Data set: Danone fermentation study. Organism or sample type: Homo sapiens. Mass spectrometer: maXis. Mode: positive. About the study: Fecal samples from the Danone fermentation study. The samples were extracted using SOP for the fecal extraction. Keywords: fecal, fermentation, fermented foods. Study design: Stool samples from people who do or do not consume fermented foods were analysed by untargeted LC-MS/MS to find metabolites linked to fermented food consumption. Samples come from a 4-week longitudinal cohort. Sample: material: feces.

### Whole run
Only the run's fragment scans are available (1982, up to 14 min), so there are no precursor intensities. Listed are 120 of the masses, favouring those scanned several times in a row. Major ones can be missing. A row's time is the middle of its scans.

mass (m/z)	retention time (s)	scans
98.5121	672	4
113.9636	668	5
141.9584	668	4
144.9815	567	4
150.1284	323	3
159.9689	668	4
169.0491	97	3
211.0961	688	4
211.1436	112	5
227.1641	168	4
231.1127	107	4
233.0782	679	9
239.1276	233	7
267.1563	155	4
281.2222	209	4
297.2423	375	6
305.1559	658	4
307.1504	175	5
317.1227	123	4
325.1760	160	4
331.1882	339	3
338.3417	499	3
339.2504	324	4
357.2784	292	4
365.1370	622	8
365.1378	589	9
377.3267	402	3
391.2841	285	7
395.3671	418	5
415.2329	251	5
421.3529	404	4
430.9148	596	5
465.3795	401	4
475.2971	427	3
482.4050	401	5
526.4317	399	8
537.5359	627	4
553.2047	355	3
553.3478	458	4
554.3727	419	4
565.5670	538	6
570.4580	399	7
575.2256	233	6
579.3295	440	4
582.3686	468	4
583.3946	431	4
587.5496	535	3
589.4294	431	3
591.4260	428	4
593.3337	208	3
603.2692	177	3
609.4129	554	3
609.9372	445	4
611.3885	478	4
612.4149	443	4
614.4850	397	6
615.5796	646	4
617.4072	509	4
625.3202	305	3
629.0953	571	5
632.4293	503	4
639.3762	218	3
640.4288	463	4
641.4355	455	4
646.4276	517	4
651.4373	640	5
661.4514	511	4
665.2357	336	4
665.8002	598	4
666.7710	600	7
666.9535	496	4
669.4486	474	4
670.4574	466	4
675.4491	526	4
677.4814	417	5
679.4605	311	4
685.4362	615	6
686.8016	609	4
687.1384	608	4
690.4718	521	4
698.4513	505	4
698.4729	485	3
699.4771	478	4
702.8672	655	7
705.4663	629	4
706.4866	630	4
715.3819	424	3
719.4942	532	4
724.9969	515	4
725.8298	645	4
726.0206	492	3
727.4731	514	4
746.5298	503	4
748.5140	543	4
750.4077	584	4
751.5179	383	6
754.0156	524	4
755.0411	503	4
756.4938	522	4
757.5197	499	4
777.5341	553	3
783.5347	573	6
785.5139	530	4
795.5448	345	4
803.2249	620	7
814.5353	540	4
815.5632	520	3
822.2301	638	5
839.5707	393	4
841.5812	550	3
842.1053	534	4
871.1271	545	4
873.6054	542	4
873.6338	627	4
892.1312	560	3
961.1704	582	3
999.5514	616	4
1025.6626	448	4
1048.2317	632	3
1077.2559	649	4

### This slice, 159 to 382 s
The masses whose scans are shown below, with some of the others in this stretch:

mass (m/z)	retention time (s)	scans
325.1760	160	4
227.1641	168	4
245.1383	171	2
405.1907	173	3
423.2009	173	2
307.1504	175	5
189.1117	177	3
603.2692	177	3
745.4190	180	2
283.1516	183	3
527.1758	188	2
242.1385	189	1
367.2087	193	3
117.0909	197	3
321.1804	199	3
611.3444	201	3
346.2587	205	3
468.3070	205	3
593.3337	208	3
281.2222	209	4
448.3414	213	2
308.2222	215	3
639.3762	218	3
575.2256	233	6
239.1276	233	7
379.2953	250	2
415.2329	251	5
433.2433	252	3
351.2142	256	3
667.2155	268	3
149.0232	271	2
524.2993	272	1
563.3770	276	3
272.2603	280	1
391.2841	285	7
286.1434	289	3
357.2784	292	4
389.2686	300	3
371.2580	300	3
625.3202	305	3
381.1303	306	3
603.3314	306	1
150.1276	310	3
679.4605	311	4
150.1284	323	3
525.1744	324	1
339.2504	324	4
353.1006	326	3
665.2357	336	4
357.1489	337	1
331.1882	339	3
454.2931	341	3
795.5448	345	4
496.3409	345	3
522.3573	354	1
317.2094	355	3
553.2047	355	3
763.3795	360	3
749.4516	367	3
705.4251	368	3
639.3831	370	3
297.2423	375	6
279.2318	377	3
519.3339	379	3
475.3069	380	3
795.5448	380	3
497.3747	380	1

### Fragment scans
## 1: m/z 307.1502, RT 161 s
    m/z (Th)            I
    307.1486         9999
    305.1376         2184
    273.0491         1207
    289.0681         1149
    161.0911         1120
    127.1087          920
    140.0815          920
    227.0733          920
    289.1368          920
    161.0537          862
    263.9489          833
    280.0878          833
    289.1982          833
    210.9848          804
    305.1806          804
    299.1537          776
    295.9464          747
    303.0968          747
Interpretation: Mass differences fit C6H10O4 to 161.0911. Small ions: 161.0911 C6H13N2O3+, 140.0815 C6H10N3O+.

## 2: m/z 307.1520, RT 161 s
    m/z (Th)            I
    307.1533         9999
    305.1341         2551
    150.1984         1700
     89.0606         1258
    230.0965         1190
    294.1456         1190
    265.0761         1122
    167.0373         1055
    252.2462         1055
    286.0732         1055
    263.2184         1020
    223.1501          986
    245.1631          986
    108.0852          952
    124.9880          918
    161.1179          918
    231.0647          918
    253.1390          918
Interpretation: Tentative composition C15H24NaO5+. This scan alone may not settle the call.

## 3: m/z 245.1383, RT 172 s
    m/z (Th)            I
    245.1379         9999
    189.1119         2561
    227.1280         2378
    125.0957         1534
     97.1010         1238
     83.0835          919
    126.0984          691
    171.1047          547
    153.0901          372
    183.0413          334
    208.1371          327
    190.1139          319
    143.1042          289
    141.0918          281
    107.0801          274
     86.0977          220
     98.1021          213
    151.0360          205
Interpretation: The ion is C12H21O5+. This scan alone may not settle the call.
Peaks:
- m/z 97.1010 C7H13+
- m/z 125.0957 C8H13O+
- m/z 153.0901 C9H13O2+ loss of C3H8O3
- m/z 189.1119 C9H17O4+ loss of C3H4O
- m/z 227.1280 C12H19O4+ loss of H2O
- m/z 245.1379 precursor

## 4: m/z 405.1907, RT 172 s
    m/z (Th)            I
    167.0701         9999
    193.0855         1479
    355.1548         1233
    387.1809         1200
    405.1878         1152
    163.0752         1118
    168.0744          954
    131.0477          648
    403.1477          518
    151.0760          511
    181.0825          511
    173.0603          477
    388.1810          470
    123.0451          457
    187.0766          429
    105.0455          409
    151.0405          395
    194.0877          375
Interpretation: The ion is C22H29O7+.
Peaks:
- m/z 151.0760 C9H11O2+
- m/z 163.0752 C10H11O2+
- m/z 167.0701 C9H11O3+
- m/z 173.0603 C11H9O2+
- m/z 193.0855 C11H13O3+
- m/z 355.1548 C21H23O5+
- m/z 387.1809 C22H27O6+ loss of H2O
- m/z 405.1878 precursor

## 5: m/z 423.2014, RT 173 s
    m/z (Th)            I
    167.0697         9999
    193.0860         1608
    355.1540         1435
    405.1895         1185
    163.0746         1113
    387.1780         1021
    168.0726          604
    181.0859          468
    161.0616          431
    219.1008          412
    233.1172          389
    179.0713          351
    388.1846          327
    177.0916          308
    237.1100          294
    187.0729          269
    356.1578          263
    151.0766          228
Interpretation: Tentatively 5,5'-Dimethoxysecoisolariciresinol, COc1cc(CC(CO)C(CO)Cc2cc(OC)c(O)c(OC)c2)cc(OC)c1O (C22H30O8, [M+H]+).
Chance of each structure for C22H30O8 [M+H]+:
- 5,5'-Dimethoxysecoisolariciresinol, COc1cc(CC(CO)C(CO)Cc2cc(OC)c(O)c(OC)c2)cc(OC)c1O, p=0.58
- none of these, p=0.42
Peaks:
- m/z 163.0746 C10H11O2+
- m/z 167.0697 C9H11O3+
- m/z 181.0859 C10H13O3+
- m/z 193.0860 C11H13O3+
- m/z 219.1008 C13H15O3+
- m/z 355.1540 C21H23O5+
- m/z 387.1780 C22H27O6+ loss of 2 H2O
- m/z 405.1895 C22H29O7+ loss of H2O

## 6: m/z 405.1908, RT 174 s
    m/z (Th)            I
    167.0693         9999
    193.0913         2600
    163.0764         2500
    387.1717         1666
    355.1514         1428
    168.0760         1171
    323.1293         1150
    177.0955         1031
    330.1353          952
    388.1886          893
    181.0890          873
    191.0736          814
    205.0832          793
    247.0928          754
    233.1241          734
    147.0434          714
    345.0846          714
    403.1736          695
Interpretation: Comes out with scan 5, and the two masses fit one molecule, C22H30O8, as [M+H]+ there and [M+H-H2O]+ here. That would make the ion C22H29O7+.

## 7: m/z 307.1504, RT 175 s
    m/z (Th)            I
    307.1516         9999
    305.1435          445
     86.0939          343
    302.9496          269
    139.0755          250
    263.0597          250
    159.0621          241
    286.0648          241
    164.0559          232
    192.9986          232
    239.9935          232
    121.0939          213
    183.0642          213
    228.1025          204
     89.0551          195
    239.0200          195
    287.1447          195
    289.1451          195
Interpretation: Tentative composition C15H24NaO5+. This scan alone may not settle the call.

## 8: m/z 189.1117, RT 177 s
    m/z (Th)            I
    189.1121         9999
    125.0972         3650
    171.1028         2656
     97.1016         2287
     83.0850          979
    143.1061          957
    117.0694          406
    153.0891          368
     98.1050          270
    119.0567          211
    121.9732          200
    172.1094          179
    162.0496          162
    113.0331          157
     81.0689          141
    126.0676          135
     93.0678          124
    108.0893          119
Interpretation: The ion is C9H17O4+. This scan alone may not settle the call.

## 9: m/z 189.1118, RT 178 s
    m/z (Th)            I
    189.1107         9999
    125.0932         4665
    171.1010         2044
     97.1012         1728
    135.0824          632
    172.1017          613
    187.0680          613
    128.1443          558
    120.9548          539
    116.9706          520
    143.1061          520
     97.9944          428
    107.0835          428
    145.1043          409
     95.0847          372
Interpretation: Tentatively Azelaic acid, O=C(O)CCCCCCCC(=O)O (C9H16O4, [M+H]+).

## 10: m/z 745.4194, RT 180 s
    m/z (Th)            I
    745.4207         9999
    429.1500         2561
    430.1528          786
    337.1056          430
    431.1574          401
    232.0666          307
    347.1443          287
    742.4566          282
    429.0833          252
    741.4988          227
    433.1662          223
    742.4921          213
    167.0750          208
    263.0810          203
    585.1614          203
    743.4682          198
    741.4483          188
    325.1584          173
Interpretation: Tentative composition C32H66NaO17+. This ion alone may not settle the call.

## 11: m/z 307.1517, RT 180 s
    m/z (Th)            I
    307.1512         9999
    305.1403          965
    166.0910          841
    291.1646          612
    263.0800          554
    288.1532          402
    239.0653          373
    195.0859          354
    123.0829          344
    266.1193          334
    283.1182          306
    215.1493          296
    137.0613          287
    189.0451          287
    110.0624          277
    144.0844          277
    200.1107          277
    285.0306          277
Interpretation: Tentative composition C15H24NaO5+. This scan alone may not settle the call.

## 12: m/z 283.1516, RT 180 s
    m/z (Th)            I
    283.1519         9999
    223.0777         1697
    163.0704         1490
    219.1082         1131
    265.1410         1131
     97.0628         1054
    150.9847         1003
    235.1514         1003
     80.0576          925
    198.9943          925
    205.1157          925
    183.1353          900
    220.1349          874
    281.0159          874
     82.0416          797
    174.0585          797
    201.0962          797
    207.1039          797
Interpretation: Tentative composition C13H24NaO5+. This ion alone may not settle the call.

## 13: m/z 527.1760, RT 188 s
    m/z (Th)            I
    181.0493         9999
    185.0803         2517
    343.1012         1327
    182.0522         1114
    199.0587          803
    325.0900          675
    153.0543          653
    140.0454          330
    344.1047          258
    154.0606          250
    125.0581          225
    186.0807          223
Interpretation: [M+H]+ of C24H30O13; a weak lead is COc1cc(C(=O)OCC2OC(Oc3cc(OC)c(OC)c(OC)c3)C(O)C(O)C2O)cc(OC)c1O or something close to it. Class: Tannins.
Chance of each structure for C24H30O13 [M+H]+:
- COc1cc(C(=O)OCC2OC(Oc3cc(OC)c(OC)c(OC)c3)C(O)C(O)C2O)cc(OC)c1O, p=0.12
- COc1cc(OC)c(OC2OC(COC(=O)c3cc(OC)c(O)c(OC)c3)C(O)C(O)C2O)c(OC)c1 (in silico), p=0.04
- none of these, p=0.84
Peaks:
- m/z 153.0543 C8H9O3+
- m/z 181.0493 C9H9O4+
- m/z 185.0803 C9H13O4+
- m/z 199.0587 C9H11O5+
- m/z 325.0900 C15H17O8+
- m/z 343.1012 C15H19O9+

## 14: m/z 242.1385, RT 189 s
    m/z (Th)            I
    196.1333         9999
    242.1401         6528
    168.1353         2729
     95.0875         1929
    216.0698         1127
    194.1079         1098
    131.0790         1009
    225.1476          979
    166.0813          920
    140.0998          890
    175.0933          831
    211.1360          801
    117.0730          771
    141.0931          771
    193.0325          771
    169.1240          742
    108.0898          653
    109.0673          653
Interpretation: Mass differences fit CH2O2 to 196.1333. Ranked ion formulas (unconfirmed): C12H20NO4+, score 0.13.

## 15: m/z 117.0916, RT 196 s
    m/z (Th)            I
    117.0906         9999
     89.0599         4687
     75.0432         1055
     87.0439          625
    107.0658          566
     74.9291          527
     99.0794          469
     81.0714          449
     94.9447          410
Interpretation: C6H13O2+; most likely C6H12O2 as [M+H]+. No structure assigned. Class: Fatty Acyls.
Chance of each structure for C6H12O2 [M+H]+:
- hexanoate, CCCCCC(=O)O, p=0.37
- 4-Methylvaleric acid, CC(C)CCC(=O)O, p=0.07
- 2-Methylvaleric Acid, CCCC(C)C(=O)O, p=0.04
- 2,2-dimethylbutyric acid, CCC(C)(C)C(=O)O, p=0.03
- 2-ethylbutyric acid, CCC(CC)C(=O)O, p=0.03
- none of these, p=0.46
Peaks:
- m/z 75.0432 C3H7O2+ loss of C3H6
- m/z 87.0439 C4H7O2+ loss of C2H6
- m/z 89.0599 C4H9O2+ loss of C2H4
- m/z 99.0794 C6H11O+ loss of H2O
- m/z 117.0906 precursor

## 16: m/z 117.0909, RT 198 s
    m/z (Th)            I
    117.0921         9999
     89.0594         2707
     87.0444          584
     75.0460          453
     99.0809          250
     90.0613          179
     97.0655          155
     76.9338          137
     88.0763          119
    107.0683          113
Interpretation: C6H13O2+; most likely C6H12O2 as [M+H]+. No structure assigned. Class: Fatty Acyls.
Chance of each structure for C6H12O2 [M+H]+:
- hexanoate, CCCCCC(=O)O, p=0.37
- 4-Methylvaleric acid, CC(C)CCC(=O)O, p=0.07
- 2-Methylvaleric Acid, CCCC(C)C(=O)O, p=0.04
- 2,2-dimethylbutyric acid, CCC(C)(C)C(=O)O, p=0.03
- 2-ethylbutyric acid, CCC(CC)C(=O)O, p=0.03
- none of these, p=0.46
Peaks:
- m/z 87.0444 C4H7O2+ loss of C2H6
- m/z 89.0594 C4H9O2+ loss of C2H4
- m/z 99.0809 C6H11O+ loss of H2O
- m/z 117.0921 precursor

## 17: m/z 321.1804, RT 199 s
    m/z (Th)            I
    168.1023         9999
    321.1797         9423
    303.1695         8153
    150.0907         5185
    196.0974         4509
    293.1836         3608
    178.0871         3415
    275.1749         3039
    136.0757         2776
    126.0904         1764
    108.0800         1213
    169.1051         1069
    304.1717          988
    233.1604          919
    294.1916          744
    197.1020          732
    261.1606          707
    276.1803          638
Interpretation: C17H25N2O4+; most likely C17H24N2O4 as [M+H]+. No structure assigned.
Peaks:
- m/z 108.0800 C7H10N+
- m/z 126.0904 C7H12NO+
- m/z 136.0757 C8H10NO+
- m/z 150.0907 C9H12NO+
- m/z 168.1023 C9H14NO2+
- m/z 196.0974 C10H14NO3+
- m/z 261.1606 C15H21N2O2+ loss of C2H4O2
- m/z 275.1749 C16H23N2O2+ loss of CH2O2
- m/z 303.1695 C17H23N2O3+ loss of H2O
- m/z 321.1797 precursor

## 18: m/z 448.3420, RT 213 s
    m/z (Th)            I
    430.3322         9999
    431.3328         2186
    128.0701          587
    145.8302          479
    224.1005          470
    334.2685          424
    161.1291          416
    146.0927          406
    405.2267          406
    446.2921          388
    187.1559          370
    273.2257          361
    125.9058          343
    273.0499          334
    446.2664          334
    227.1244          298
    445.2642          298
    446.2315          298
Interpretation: The ion is C27H46NO4+. Class: Steroids and steroid derivatives.
Peaks:
- m/z 128.0701 C6H10NO2+
- m/z 430.3322 C27H44NO3+ loss of H2O

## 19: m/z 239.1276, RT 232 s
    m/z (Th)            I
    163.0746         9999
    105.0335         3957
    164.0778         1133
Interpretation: C13H19O4+; most likely C13H18O4 as [M+H]+. No structure assigned. Class: Benzene and substituted derivatives.
Chance of each structure for C13H18O4 [M+H]+:
- 1-(2-hydroxypropoxy)propan-2-yl benzoate, CC(O)COCC(C)OC(=O)c1ccccc1, p=0.19
- 1-(1-hydroxypropan-2-yloxy)propan-2-yl benzoate, CC(CO)OCC(C)OC(=O)c1ccccc1, p=0.09
- 2-(2-hydroxypropoxy)propyl benzoate, CC(O)COC(C)COC(=O)c1ccccc1, p=0.08
- 3-(3-hydroxypropoxy)propyl benzoate, O=C(OCCCOCCCO)c1ccccc1, p=0.06
- 2-(1-hydroxypropan-2-yloxy)propyl benzoate, CC(CO)OC(C)COC(=O)c1ccccc1, p=0.04
- none of these, p=0.54
Peaks:
- m/z 105.0335 C7H5O+
- m/z 163.0746 C10H11O2+ loss of C3H8O2

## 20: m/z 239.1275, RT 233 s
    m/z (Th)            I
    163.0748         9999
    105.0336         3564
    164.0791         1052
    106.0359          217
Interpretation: C13H19O4+; most likely C13H18O4 as [M+H]+. No structure assigned.
Peaks:
- m/z 105.0336 C7H5O+
- m/z 163.0748 C10H11O2+ loss of C3H8O2

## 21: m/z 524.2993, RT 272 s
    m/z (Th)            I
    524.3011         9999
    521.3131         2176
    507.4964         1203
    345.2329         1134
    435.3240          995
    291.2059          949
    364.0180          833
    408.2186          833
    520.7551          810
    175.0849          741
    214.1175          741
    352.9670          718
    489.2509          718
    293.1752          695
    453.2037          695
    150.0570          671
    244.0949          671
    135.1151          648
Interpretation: Not annotated.

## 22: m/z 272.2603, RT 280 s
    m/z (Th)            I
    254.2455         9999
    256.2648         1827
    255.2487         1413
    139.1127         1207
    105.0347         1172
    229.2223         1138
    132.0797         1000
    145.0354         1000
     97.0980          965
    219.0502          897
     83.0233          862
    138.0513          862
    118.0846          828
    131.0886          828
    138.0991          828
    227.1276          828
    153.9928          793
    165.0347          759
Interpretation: Unassigned.

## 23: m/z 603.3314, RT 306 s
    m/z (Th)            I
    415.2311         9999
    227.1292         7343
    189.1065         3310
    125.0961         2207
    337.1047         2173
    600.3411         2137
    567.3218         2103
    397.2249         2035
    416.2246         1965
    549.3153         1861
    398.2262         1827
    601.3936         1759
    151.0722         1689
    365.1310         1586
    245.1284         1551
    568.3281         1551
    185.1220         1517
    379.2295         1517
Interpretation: Small ions: 125.0961 C8H13O+.

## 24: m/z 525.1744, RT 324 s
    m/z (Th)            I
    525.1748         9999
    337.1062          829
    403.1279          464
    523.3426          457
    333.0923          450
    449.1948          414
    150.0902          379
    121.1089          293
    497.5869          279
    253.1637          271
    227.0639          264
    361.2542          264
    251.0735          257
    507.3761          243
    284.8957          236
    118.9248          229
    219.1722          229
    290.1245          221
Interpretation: The ion is C26H30NaO10+. This ion alone may not settle the call.

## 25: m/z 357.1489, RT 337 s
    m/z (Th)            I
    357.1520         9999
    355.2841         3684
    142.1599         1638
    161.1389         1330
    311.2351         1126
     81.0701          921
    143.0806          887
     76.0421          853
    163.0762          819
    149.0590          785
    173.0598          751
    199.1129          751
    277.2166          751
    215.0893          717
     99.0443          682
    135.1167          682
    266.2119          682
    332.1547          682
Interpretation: Small ions: 161.1389 C6H17N4O+, 143.0806 C6H11N2O2+, 135.1167 C10H15+, 99.0443 C5H7O2+, 81.0701 C6H9+.

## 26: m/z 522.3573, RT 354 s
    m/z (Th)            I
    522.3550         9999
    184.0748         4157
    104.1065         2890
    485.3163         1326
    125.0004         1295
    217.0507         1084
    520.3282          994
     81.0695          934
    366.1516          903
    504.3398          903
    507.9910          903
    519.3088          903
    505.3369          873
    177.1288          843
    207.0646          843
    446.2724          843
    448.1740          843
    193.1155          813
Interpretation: The ion is C26H53NO7P+. This scan alone may not settle the call.

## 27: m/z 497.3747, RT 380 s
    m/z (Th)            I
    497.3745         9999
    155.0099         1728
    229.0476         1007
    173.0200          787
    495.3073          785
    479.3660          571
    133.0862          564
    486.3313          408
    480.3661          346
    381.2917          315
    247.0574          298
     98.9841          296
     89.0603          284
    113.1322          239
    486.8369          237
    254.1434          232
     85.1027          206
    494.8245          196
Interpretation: Small ions: 133.0862 C6H13O3+, 113.1322 C8H17+, 89.0603 C4H9O2+.

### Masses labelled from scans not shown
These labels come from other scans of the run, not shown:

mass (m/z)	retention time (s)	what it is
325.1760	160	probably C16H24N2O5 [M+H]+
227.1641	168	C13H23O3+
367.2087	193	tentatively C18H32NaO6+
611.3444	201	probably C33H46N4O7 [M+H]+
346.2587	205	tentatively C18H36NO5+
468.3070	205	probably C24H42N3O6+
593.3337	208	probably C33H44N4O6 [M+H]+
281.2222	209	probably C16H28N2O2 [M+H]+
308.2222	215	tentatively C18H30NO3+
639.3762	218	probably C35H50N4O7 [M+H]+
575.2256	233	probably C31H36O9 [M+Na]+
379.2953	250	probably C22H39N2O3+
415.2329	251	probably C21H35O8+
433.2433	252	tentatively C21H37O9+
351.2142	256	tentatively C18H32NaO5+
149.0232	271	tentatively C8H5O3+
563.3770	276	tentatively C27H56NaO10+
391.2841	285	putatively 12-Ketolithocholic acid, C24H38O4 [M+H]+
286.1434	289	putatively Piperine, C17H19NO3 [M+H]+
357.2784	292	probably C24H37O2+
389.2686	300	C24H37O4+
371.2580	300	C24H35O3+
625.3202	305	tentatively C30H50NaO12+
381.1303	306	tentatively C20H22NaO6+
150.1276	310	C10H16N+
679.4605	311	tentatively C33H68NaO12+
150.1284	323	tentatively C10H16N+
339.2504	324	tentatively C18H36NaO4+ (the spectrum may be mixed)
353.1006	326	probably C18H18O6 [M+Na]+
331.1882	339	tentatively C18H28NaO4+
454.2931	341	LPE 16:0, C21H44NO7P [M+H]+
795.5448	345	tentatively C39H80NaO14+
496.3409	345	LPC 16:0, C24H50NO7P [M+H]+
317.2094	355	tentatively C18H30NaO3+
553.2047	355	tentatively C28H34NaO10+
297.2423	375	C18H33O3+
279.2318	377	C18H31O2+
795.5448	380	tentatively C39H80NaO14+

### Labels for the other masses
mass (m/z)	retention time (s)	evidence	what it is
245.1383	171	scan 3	probably C12H21O5+
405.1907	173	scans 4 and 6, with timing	probably [M+H-H2O]+ of the molecule that gives 423.2009 (tentatively 5,5'-Dimethoxysecoisolariciresinol)
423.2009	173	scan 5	tentatively 5,5'-Dimethoxysecoisolariciresinol, C22H30O8 [M+H]+
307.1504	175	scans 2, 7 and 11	tentatively C15H24NaO5+
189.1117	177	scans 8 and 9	tentatively Azelaic acid, C9H16O4 [M+H]+
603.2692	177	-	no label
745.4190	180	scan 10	tentatively C32H66NaO17+
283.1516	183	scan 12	tentatively C13H24NaO5+
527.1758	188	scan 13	tentatively COc1cc(C(=O)OCC2OC(Oc3cc(OC)c(OC)c(OC)c3)C(O)C(O)C2O)cc(OC)c1O or an isomer, C24H30O13 [M+H]+
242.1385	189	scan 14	no label
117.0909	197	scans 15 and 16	probably C6H12O2 [M+H]+
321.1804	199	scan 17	probably C17H24N2O4 [M+H]+
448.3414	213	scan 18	C27H46NO4+
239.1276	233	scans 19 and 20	probably C13H18O4 [M+H]+
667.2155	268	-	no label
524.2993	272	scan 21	no label
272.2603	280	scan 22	no label
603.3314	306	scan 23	no label
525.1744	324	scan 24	probably C26H30NaO10+
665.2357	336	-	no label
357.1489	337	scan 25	no label
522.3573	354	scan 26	probably C26H53NO7P+
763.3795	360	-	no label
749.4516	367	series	probably a PEG-type polymer or detergent, in a series with steps of C2H4O
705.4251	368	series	probably a PEG-type polymer or detergent, in a series with steps of C2H4O
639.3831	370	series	probably a PEG-type polymer or detergent, in a series with steps of C2H4O
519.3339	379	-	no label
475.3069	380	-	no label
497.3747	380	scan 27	no label

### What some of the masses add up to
- At 173 s, 2 masses probably come from one molecule, tentatively 5,5'-Dimethoxysecoisolariciresinol (C22H30O8): 423.2009 [M+H]+ and 405.1907 [M+H-H2O]+.